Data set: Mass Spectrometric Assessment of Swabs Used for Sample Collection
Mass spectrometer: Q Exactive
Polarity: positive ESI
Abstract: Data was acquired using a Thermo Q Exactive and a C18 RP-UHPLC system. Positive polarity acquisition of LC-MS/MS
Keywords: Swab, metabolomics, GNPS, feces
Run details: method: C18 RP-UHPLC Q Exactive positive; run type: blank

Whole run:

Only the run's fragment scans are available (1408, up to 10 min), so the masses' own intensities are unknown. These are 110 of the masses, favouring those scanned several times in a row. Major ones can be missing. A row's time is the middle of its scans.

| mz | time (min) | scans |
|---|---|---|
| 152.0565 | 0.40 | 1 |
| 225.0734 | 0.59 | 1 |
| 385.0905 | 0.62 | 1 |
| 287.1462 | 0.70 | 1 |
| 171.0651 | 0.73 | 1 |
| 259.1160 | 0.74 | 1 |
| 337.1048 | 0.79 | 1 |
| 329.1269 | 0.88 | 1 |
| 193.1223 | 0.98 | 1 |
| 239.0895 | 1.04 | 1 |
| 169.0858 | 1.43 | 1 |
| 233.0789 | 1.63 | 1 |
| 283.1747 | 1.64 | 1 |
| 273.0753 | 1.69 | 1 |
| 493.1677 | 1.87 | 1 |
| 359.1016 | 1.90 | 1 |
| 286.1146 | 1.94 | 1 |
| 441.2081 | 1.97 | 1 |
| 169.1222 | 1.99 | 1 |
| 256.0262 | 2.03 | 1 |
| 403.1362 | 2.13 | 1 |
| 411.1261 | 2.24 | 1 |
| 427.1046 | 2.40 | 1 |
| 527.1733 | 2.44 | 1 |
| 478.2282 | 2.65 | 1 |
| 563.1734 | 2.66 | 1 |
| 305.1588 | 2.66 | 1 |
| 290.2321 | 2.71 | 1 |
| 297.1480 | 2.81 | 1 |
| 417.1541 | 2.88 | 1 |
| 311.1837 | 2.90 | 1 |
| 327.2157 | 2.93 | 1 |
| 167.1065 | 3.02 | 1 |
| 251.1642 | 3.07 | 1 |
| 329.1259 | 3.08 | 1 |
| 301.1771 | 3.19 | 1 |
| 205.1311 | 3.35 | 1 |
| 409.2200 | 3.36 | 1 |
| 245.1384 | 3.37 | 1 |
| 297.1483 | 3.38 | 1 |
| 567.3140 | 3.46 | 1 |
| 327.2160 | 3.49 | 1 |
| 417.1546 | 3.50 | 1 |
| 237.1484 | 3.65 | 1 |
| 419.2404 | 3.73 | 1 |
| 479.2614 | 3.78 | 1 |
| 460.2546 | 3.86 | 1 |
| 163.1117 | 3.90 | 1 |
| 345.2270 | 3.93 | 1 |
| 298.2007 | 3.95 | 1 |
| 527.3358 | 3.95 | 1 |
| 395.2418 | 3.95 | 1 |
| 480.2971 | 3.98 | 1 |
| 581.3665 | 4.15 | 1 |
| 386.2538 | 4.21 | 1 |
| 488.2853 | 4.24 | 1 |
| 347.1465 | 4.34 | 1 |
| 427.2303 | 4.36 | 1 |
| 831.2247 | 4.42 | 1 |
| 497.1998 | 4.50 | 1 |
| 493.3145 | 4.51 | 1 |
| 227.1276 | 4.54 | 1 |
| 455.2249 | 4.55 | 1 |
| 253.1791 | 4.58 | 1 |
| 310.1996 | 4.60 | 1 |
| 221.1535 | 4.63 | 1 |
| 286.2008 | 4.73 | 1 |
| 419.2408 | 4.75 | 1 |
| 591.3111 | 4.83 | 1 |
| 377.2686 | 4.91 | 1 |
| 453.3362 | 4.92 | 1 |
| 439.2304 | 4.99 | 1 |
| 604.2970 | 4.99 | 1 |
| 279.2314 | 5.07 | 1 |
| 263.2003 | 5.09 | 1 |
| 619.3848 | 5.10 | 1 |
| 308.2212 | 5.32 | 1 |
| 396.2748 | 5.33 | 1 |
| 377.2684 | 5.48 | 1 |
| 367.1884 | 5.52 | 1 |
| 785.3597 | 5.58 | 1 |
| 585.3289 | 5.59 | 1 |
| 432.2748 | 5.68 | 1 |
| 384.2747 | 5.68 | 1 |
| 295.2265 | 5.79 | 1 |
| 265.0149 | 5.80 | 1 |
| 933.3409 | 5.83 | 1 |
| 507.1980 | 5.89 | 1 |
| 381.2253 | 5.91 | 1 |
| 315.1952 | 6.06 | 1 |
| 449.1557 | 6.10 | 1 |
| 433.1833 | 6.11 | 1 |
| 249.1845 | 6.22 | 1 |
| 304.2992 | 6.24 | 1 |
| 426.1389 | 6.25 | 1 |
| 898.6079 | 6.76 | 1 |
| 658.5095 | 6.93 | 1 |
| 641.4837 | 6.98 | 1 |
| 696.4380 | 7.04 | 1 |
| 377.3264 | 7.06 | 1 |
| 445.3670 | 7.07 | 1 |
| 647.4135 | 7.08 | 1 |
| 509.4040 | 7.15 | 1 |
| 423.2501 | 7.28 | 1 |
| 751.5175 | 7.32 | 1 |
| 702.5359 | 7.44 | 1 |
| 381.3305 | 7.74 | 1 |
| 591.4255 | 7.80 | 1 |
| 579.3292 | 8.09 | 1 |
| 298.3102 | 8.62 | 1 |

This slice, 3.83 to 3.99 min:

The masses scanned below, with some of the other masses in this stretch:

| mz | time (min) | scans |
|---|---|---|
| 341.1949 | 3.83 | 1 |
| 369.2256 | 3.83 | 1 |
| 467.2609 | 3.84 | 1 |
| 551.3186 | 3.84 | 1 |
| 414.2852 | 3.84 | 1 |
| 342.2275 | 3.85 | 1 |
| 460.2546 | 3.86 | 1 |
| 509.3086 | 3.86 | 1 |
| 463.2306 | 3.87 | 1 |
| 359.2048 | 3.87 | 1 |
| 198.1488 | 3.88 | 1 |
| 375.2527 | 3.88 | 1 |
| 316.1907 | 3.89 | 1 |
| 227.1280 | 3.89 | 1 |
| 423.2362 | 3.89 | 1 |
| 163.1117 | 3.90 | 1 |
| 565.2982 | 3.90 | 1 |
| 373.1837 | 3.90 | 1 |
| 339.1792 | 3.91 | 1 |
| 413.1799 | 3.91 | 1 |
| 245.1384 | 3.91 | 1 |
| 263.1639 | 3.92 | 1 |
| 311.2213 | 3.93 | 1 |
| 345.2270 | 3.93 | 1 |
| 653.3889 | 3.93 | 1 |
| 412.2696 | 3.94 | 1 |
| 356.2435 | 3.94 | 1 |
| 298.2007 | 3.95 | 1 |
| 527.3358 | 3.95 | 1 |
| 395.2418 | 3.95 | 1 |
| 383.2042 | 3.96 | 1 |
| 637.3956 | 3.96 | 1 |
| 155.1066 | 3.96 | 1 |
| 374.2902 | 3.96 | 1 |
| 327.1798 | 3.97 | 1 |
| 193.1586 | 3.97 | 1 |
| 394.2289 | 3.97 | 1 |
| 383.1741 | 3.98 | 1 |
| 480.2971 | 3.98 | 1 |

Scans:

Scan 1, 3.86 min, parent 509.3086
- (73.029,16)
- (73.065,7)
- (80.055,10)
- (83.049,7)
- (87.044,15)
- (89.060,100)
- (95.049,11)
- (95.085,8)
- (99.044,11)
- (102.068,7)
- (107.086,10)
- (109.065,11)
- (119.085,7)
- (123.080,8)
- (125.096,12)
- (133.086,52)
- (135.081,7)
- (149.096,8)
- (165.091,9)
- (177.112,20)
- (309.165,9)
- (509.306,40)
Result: Small ions: 149.096 C10H13O+, 133.086 C6H13O3+, 119.085 C9H11+, 109.065 C7H9O+, 107.086 C8H11+, 99.044 C5H7O2+, 95.085 C7H11+, 89.060 C4H9O2+, 87.044 C4H7O2+, 83.049 C5H7O+, 73.065 C4H9O+, 73.029 C3H5O2+. Ranked ion formulas (unconfirmed): C28H45O8+, score 0.12.

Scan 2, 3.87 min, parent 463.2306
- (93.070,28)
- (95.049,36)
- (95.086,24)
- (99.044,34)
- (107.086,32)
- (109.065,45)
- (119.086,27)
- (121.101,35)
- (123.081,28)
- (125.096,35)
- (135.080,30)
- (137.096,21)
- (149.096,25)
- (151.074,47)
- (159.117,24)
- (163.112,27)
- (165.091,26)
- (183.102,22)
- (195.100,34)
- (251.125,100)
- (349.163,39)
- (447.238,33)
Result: Tentative composition C25H35O8+. This scan alone may not settle the call. Estimated probability 0.81.
Annotated peaks:
- 93.070 C7H9+
- 95.049 C6H7O+
- 95.086 C7H11+
- 99.044 C5H7O2+
- 107.086 C8H11+
- 109.065 C7H9O+
- 119.086 C9H11+
- 137.096 C9H13O+
- 149.096 C10H13O+
- 159.117 C12H15+
- 163.112 C11H15O+
- 165.091 C10H13O2+
- 183.102 C10H15O3+

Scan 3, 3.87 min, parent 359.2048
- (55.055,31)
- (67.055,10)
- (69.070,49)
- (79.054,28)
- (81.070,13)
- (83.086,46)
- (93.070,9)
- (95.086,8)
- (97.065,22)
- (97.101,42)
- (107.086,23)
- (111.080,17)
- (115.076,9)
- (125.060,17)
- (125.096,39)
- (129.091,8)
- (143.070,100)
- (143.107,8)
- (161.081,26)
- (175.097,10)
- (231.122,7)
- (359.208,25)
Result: Tentative composition C18H31O7+. This scan alone may not settle the call. Estimated probability 0.74.
Annotated peaks:
- 55.055 C4H7+
- 67.055 C5H7+
- 69.070 C5H9+
- 79.054 C6H7+
- 81.070 C6H9+
- 83.086 C6H11+
- 93.070 C7H9+
- 95.086 C7H11+
- 97.065 C6H9O+
- 97.101 C7H13+
- 107.086 C8H11+
- 111.080 C7H11O+
- 115.076 C6H11O2+
- 125.060 C7H9O2+
- 129.091 C7H13O2+
- 143.070 C7H11O3+
- 143.107 C8H15O2+
- 161.081 C7H13O4+ loss of C11H18O3
- 175.097 C8H15O4+ loss of C10H16O3
- 231.122 C11H19O5+ loss of C7H12O2
- 359.208 precursor

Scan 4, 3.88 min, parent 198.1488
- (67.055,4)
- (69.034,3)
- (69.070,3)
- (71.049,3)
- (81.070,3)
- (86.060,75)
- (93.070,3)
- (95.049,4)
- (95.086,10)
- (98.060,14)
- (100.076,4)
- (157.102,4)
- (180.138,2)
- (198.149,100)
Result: Composition C11H20NO2+; not identified further. Estimated probability 0.99.
Annotated peaks:
- 67.055 C5H7+ loss of C6H13NO2
- 86.060 C4H8NO+ loss of C7H12O
- 95.049 C6H7O+ loss of C5H13NO
- 95.086 C7H11+ loss of C4H9NO2
- 98.060 C5H8NO+ loss of C6H12O
- 100.076 C5H10NO+ loss of C6H10O
- 198.149 precursor

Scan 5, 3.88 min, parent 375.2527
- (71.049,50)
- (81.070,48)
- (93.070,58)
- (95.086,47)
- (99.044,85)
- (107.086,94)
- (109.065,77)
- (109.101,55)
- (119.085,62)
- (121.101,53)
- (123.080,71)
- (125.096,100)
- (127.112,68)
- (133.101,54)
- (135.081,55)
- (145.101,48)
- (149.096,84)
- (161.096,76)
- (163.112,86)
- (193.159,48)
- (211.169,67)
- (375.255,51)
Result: Composition C23H35O4+; not identified further. Estimated probability 0.99.
Annotated peaks:
- 71.049 C4H7O+
- 81.070 C6H9+
- 93.070 C7H9+
- 95.086 C7H11+
- 99.044 C5H7O2+
- 107.086 C8H11+
- 109.065 C7H9O+
- 109.101 C8H13+
- 119.085 C9H11+
- 127.112 C8H15O+
- 133.101 C10H13+
- 145.101 C11H13+
- 149.096 C10H13O+
- 161.096 C11H13O+
- 163.112 C11H15O+
- 193.159 C13H21O+ loss of C10H14O3
- 211.169 C13H23O2+ loss of C10H12O2
- 375.255 precursor

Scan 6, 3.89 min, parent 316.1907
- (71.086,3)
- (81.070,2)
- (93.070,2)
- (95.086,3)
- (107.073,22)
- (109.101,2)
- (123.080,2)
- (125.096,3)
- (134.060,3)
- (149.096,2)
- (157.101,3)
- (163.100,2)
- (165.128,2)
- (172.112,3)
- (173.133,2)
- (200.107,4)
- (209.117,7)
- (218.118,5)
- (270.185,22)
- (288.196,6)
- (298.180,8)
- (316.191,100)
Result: Ion C19H26NO3+, likely [M+H]+ of C19H25NO3; structure open. Estimated probability 0.80.
Annotated peaks:
- 71.086 C5H11+
- 81.070 C6H9+
- 93.070 C7H9+
- 95.086 C7H11+
- 107.073 C7H9N+•
- 109.101 C8H13+
- 134.060 C8H8NO+ loss of C11H18O2
- 149.096 C10H13O+ loss of C9H13NO2
- 157.101 C12H13+ loss of C7H13NO3
- 165.128 C11H17O+ loss of C8H9NO2
- 172.112 C12H14N+ loss of C7H12O3
- 173.133 C13H17+ loss of C6H9NO3
- 200.107 C13H14NO+ loss of C6H12O2
- 209.117 C12H17O3+ loss of C7H9N
- 218.118 C13H16NO2+ loss of C6H10O
- 270.185 C18H24NO+ loss of CH2O2
- 288.196 C18H26NO2+ loss of CO
- 298.180 C19H24NO2+ loss of H2O
- 316.191 precursor

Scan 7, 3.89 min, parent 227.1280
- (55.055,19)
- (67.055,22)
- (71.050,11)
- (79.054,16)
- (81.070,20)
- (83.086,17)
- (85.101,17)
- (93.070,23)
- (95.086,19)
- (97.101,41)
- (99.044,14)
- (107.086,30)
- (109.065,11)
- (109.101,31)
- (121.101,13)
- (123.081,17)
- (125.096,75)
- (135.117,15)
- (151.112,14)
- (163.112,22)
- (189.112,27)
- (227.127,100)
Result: Composition C12H19O4+; not identified further. Estimated probability 0.99.
Annotated peaks:
- 55.055 C4H7+ loss of C8H12O4
- 67.055 C5H7+ loss of C7H12O4
- 71.050 C4H7O+ loss of C8H12O3
- 79.054 C6H7+ loss of C6H12O4
- 81.070 C6H9+ loss of C6H10O4
- 83.086 C6H11+ loss of C6H8O4
- 85.101 C6H13+ loss of C6H6O4
- 93.070 C7H9+ loss of C5H10O4
- 95.086 C7H11+ loss of C5H8O4
- 97.101 C7H13+ loss of C5H6O4
- 99.044 C5H7O2+ loss of C7H12O2
- 107.086 C8H11+ loss of C4H8O4
- 109.065 C7H9O+ loss of C5H10O3
- 109.101 C8H13+ loss of C4H6O4
- 135.117 C10H15+ loss of C2H4O4
- 151.112 C10H15O+ loss of C2H4O3
- 163.112 C11H15O+ loss of CH2O2 + H2O
- 189.112 C9H17O4+ loss of C3H2
- 227.127 precursor

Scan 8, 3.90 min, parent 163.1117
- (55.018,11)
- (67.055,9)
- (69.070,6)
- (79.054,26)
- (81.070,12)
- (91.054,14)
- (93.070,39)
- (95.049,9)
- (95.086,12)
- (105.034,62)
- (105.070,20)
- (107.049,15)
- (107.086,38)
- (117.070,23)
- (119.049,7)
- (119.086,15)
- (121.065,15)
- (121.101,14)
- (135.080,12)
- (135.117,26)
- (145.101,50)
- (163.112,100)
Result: Composition C11H15O+; not identified further. Estimated probability 1.00.
Annotated peaks:
- 55.018 C3H3O+ loss of C8H12
- 67.055 C5H7+ loss of C6H8O
- 69.070 C5H9+ loss of C6H6O
- 79.054 C6H7+ loss of C5H8O
- 81.070 C6H9+ loss of C5H6O
- 91.054 C7H7+ loss of C4H8O
- 93.070 C7H9+ loss of C4H6O
- 95.049 C6H7O+ loss of C5H8
- 95.086 C7H11+ loss of C4H4O
- 105.034 C7H5O+ loss of C4H10
- 105.070 C8H9+ loss of C3H6O
- 107.049 C7H7O+ loss of C4H8
- 107.086 C8H11+ loss of C3H4O
- 117.070 C9H9+ loss of C2H6O
- 119.049 C8H7O+ loss of C3H8
- 119.086 C9H11+ loss of C2H4O
- 121.065 C8H9O+ loss of C3H6
- 135.117 C10H15+ loss of CO
- 145.101 C11H13+ loss of H2O
- 163.112 precursor

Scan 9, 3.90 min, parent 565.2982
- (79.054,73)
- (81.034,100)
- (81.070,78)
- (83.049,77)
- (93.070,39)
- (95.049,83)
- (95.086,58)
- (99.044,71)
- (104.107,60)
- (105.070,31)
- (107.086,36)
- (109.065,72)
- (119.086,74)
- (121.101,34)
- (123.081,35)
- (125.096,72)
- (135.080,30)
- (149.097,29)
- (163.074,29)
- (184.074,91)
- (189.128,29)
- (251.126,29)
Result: Small ions: 149.097 C10H13O+, 119.086 C9H11+, 109.065 C7H9O+, 107.086 C8H11+, 105.070 C8H9+, 104.107 C5H14NO+, 99.044 C5H7O2+, 95.086 C7H11+, 95.049 C6H7O+, 93.070 C7H9+, 83.049 C5H7O+, 81.070 C6H9+, 81.034 C5H5O+, 79.054 C6H7+.

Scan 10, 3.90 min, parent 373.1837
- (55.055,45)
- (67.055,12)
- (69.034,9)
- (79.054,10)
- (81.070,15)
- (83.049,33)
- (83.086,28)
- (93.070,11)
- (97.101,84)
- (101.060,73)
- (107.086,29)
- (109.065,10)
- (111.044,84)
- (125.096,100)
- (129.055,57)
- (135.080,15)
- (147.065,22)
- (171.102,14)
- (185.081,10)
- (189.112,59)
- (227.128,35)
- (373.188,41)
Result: Tentative composition C18H29O8+. Another ion of the same compound would help confirm this. Estimated probability 0.52.
Annotated peaks:
- 55.055 C4H7+
- 67.055 C5H7+
- 69.034 C4H5O+
- 79.054 C6H7+
- 81.070 C6H9+
- 83.049 C5H7O+
- 83.086 C6H11+
- 93.070 C7H9+
- 97.101 C7H13+
- 101.060 C5H9O2+
- 107.086 C8H11+
- 109.065 C7H9O+
- 111.044 C6H7O2+
- 129.055 C6H9O3+
- 147.065 C6H11O4+
- 171.102 C9H15O3+
- 185.081 C9H13O4+ loss of C9H16O4
- 189.112 C9H17O4+ loss of C9H12O4
- 227.128 C12H19O4+ loss of C6H10O4
- 373.188 precursor

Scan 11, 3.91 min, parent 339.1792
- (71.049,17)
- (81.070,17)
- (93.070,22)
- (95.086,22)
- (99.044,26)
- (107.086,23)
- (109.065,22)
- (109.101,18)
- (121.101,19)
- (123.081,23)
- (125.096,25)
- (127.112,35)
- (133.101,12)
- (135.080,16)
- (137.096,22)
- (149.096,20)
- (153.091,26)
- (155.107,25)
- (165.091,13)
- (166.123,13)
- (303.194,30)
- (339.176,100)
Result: Small ions: 166.123 C10H16NO+, 155.107 C9H15O2+, 149.096 C10H13O+, 137.096 C9H13O+, 127.112 C8H15O+, 109.101 C8H13+, 109.065 C7H9O+, 107.086 C8H11+, 99.044 C5H7O2+, 95.086 C7H11+, 93.070 C7H9+, 81.070 C6H9+, 71.049 C4H7O+.

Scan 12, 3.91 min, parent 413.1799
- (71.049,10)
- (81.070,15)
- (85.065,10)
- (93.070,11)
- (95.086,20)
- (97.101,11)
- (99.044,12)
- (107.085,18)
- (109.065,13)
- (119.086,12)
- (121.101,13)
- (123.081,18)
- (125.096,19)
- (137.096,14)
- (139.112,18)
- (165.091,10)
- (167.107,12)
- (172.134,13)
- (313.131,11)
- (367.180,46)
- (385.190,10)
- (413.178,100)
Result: Tentative composition C18H30NaO9+. This scan alone may not settle the call. Estimated probability 0.60.
Annotated peaks:
- 71.049 C4H7O+
- 81.070 C6H9+
- 85.065 C5H9O+
- 93.070 C7H9+
- 95.086 C7H11+
- 97.101 C7H13+
- 99.044 C5H7O2+
- 107.085 C8H11+
- 109.065 C7H9O+
- 119.086 C9H11+
- 137.096 C9H13O+
- 139.112 C9H15O+
- 165.091 C10H13O2+
- 167.107 C10H15O2+
- 413.178 precursor

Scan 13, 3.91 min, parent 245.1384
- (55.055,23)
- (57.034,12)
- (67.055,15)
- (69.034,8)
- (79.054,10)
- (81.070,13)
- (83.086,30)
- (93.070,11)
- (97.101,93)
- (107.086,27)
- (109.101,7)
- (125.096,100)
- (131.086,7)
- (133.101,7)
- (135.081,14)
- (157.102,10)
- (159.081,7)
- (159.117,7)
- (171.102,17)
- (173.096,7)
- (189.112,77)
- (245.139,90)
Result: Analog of Diethyl 2-methyl-3-oxosuccinate (CCOC(=O)C(=O)C(C)C(=O)OCC); mass difference +42.0470, +C3H6. Formula C12H20O5, [M+H]+. The formula is firmer than the structure.
Annotated peaks:
- 55.055 C4H7+ loss of C8H14O5
- 57.034 C3H5O+ loss of C9H16O4
- 67.055 C5H7+ loss of C7H14O5
- 69.034 C4H5O+ loss of C8H16O4
- 79.054 C6H7+ loss of C6H14O5
- 81.070 C6H9+ loss of C6H12O5
- 83.086 C6H11+ loss of C6H10O5
- 93.070 C7H9+ loss of C5H12O5
- 97.101 C7H13+ loss of C5H8O5
- 107.086 C8H11+ loss of C4H10O5
- 109.101 C8H13+ loss of C4H8O5
- 171.102 C9H15O3+ loss of C3H6O2
- 189.112 C9H17O4+ loss of C3H4O
- 245.139 precursor

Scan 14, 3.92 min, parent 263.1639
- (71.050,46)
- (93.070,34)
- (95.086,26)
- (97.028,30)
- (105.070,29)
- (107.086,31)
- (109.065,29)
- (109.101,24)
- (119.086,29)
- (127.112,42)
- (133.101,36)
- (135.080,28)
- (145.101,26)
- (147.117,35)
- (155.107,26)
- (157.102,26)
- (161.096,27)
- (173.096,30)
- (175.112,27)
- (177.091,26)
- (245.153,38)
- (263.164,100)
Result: Composition C16H23O3+; not identified further. Estimated probability 1.00.
Annotated peaks:
- 71.050 C4H7O+ loss of C12H16O2
- 93.070 C7H9+ loss of C9H14O3
- 95.086 C7H11+ loss of C9H12O3
- 97.028 C5H5O2+ loss of C11H18O
- 105.070 C8H9+ loss of C8H14O3
- 107.086 C8H11+ loss of C8H12O3
- 109.065 C7H9O+ loss of C9H14O2
- 109.101 C8H13+ loss of C8H10O3
- 119.086 C9H11+ loss of C7H12O3
- 127.112 C8H15O+ loss of C8H8O2
- 133.101 C10H13+ loss of C6H10O3
- 145.101 C11H13+ loss of C5H10O3
- 147.117 C11H15+ loss of C5H8O3
- 155.107 C9H15O2+ loss of C7H8O
- 157.102 C12H13+ loss of C4H10O3
- 161.096 C11H13O+ loss of C5H10O2
- 173.096 C12H13O+ loss of C4H10O2
- 175.112 C12H15O+ loss of C4H8O2
- 177.091 C11H13O2+ loss of C5H10O
- 245.153 C16H21O2+ loss of H2O
- 263.164 precursor

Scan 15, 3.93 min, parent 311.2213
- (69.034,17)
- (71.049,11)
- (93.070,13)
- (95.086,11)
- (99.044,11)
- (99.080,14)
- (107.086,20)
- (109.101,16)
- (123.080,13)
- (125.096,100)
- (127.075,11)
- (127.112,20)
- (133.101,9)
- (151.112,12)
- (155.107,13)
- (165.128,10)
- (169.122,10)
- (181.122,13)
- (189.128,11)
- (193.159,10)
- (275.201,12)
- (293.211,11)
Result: Composition C18H31O4+; not identified further. Estimated probability 1.00.
Annotated peaks:
- 69.034 C4H5O+
- 71.049 C4H7O+
- 93.070 C7H9+
- 95.086 C7H11+
- 99.044 C5H7O2+
- 99.080 C6H11O+
- 107.086 C8H11+
- 109.101 C8H13+
- 127.075 C7H11O2+ loss of C11H20O2
- 127.112 C8H15O+ loss of C10H16O3
- 133.101 C10H13+ loss of C8H18O4
- 151.112 C10H15O+ loss of C8H16O3
- 155.107 C9H15O2+ loss of C9H16O2
- 165.128 C11H17O+ loss of C7H14O3
- 169.122 C10H17O2+ loss of C8H14O2
- 181.122 C11H17O2+ loss of C7H14O2
- 193.159 C13H21O+ loss of C5H10O3
- 275.201 C18H27O2+ loss of 2 H2O
- 293.211 C18H29O3+ loss of H2O

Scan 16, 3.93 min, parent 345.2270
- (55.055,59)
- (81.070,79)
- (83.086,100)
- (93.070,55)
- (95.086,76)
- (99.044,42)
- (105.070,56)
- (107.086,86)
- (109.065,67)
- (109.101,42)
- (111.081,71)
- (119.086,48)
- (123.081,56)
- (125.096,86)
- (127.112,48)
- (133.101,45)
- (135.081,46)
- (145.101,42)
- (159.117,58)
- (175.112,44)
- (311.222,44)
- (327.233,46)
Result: Tentative composition C18H33O6+. This scan alone may not settle the call. Estimated probability 0.89.
Annotated peaks:
- 55.055 C4H7+
- 81.070 C6H9+
- 83.086 C6H11+
- 93.070 C7H9+
- 95.086 C7H11+
- 99.044 C5H7O2+
- 105.070 C8H9+
- 107.086 C8H11+
- 109.065 C7H9O+
- 109.101 C8H13+
- 111.081 C7H11O+
- 119.086 C9H11+
- 127.112 C8H15O+
- 133.101 C10H13+
- 145.101 C11H13+
- 159.117 C12H15+
- 175.112 C12H15O+

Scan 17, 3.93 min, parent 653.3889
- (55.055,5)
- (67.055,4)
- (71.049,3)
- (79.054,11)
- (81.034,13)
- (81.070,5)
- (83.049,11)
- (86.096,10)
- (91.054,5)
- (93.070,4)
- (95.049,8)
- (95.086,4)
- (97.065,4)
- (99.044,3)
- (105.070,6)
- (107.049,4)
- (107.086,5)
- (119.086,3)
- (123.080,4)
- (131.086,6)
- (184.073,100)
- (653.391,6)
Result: Small ions: 131.086 C10H11+, 105.070 C8H9+, 95.049 C6H7O+, 91.054 C7H7+, 86.096 C5H12N+, 83.049 C5H7O+, 81.070 C6H9+, 81.034 C5H5O+, 79.054 C6H7+.

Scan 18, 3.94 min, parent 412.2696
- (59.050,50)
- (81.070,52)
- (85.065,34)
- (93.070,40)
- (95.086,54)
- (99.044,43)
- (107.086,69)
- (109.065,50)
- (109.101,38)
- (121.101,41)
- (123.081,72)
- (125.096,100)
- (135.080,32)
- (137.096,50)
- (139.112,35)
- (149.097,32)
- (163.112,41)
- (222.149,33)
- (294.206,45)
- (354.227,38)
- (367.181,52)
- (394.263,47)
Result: Ranked ion formulas (unconfirmed): C22H38NO6+, score 0.89. Top candidate: [M+H]+ of C22H37NO6. If C22H38NO6+: fragment formulas: 354.227 C19H32NO5+, 294.206 C17H28NO3+, 222.149 C13H20NO2+, 163.112 C11H15O+, 149.097 C10H13O+, 139.112 C9H15O+, 137.096 C9H13O+, 109.101 C8H13+, 109.065 C7H9O+, 107.086 C8H11+, 99.044 C5H7O2+, 95.086 C7H11+, 93.070 C7H9+, 85.065 C5H9O+, 81.070 C6H9+, 59.050 C3H7O+.

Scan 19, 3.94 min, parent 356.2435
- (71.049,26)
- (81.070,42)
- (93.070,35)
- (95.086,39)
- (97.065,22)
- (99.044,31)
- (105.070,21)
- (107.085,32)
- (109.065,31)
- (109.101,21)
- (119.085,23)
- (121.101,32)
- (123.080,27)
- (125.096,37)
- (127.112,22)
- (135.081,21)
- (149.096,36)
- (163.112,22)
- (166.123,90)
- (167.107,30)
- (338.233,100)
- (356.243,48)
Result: Tentative composition C19H34NO5+. Estimated probability 0.63.
Annotated peaks:
- 71.049 C4H7O+
- 81.070 C6H9+
- 93.070 C7H9+
- 95.086 C7H11+
- 97.065 C6H9O+
- 99.044 C5H7O2+
- 105.070 C8H9+
- 107.085 C8H11+
- 109.065 C7H9O+
- 109.101 C8H13+
- 119.085 C9H11+
- 127.112 C8H15O+
- 149.096 C10H13O+
- 163.112 C11H15O+ loss of C8H19NO4
- 166.123 C10H16NO+ loss of C9H18O4
- 167.107 C10H15O2+ loss of C9H19NO3
- 338.233 C19H32NO4+ loss of H2O
- 356.243 precursor

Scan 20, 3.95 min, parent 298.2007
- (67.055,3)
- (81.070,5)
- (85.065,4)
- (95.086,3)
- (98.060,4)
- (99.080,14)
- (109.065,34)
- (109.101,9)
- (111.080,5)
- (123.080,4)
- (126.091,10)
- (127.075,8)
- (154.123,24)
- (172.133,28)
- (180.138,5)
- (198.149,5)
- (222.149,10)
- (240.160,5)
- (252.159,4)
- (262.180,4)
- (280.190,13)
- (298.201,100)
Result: Composition C16H28NO4+; not identified further. Estimated probability 1.00.
Annotated peaks:
- 67.055 C5H7+
- 81.070 C6H9+
- 85.065 C5H9O+
- 95.086 C7H11+
- 98.060 C5H8NO+
- 99.080 C6H11O+ loss of C10H17NO3
- 109.065 C7H9O+ loss of C9H19NO3
- 109.101 C8H13+ loss of C8H15NO4
- 111.080 C7H11O+ loss of C9H17NO3
- 126.091 C7H12NO+ loss of C9H16O3
- 127.075 C7H11O2+ loss of C9H17NO2
- 154.123 C9H16NO+ loss of C7H12O3
- 172.133 C9H18NO2+ loss of C7H10O2
- 180.138 C11H18NO+ loss of C5H10O3
- 198.149 C11H20NO2+ loss of C5H8O2
- 222.149 C13H20NO2+ loss of C3H8O2
- 240.160 C13H22NO3+ loss of C3H6O
- 252.159 C14H22NO3+ loss of C2H6O
- 262.180 C16H24NO2+ loss of 2 H2O
- 280.190 C16H26NO3+ loss of H2O
- 298.201 precursor

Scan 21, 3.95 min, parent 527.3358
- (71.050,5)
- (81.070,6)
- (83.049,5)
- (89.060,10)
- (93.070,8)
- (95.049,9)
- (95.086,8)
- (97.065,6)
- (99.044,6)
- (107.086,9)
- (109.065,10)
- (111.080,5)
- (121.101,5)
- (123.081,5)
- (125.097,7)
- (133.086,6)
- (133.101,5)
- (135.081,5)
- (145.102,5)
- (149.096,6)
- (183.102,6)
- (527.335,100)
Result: Small ions: 149.096 C10H13O+, 145.102 C11H13+, 133.101 C10H13+, 133.086 C6H13O3+, 111.080 C7H11O+, 109.065 C7H9O+, 107.086 C8H11+, 99.044 C5H7O2+, 97.065 C6H9O+, 95.086 C7H11+, 95.049 C6H7O+, 93.070 C7H9+, 89.060 C4H9O2+, 83.049 C5H7O+, 81.070 C6H9+, 71.050 C4H7O+.

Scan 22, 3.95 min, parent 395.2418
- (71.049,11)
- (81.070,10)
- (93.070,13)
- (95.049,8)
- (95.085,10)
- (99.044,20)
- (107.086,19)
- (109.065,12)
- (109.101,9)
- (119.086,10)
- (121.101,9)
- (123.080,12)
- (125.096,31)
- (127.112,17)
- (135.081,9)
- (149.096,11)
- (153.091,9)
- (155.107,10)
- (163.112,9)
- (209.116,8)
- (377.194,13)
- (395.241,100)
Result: Tentative composition C22H35O6+. Estimated probability 0.67.
Annotated peaks:
- 71.049 C4H7O+
- 81.070 C6H9+
- 93.070 C7H9+
- 95.049 C6H7O+
- 95.085 C7H11+
- 99.044 C5H7O2+
- 107.086 C8H11+
- 109.065 C7H9O+
- 109.101 C8H13+
- 119.086 C9H11+
- 127.112 C8H15O+
- 149.096 C10H13O+
- 153.091 C9H13O2+
- 155.107 C9H15O2+
- 163.112 C11H15O+
- 395.241 precursor
Ranked candidates for C22H34O6 [M+H]+:
- CC1(C)OC2(CCC(C)(C3CCC(C4(C)CCC(=O)O4)O3)O2)C2(C)CCC1O2 (23%)
- other (77%)

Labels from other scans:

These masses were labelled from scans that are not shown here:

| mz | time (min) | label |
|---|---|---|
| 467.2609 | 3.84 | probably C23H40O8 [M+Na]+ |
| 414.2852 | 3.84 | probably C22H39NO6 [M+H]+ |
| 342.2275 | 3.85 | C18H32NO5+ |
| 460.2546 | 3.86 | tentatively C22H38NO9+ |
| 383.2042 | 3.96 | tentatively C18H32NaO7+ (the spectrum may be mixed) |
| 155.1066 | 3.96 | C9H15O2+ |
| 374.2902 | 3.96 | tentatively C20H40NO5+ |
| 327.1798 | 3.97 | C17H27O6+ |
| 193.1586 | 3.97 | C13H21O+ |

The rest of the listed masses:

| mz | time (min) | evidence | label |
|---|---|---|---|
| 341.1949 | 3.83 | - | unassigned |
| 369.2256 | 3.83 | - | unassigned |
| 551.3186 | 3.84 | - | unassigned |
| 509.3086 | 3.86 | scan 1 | unassigned |
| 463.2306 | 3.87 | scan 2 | tentatively C25H35O8+ |
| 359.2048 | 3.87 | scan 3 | tentatively C18H31O7+ |
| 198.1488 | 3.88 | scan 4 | C11H20NO2+ |
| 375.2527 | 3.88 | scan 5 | C23H35O4+ |
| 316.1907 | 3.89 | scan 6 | probably C19H25NO3 [M+H]+ |
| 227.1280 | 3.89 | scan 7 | C12H19O4+ |
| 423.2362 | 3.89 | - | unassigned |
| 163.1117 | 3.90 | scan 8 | C11H15O+ |
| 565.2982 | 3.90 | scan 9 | unassigned |
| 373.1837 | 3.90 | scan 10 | tentatively C18H29O8+ |
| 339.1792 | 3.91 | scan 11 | unassigned |
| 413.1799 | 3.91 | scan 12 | tentatively C18H30NaO9+ |
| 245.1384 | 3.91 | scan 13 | probably C12H20O5 [M+H]+ |
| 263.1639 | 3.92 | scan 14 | C16H23O3+ |
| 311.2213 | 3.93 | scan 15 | C18H31O4+ |
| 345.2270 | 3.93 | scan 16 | tentatively C18H33O6+ |
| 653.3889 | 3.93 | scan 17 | unassigned |
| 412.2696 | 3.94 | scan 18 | unassigned |
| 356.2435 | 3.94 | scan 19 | tentatively C19H34NO5+ |
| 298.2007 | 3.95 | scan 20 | C16H28NO4+ |
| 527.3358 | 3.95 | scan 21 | unassigned |
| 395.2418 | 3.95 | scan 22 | tentatively C22H35O6+ |
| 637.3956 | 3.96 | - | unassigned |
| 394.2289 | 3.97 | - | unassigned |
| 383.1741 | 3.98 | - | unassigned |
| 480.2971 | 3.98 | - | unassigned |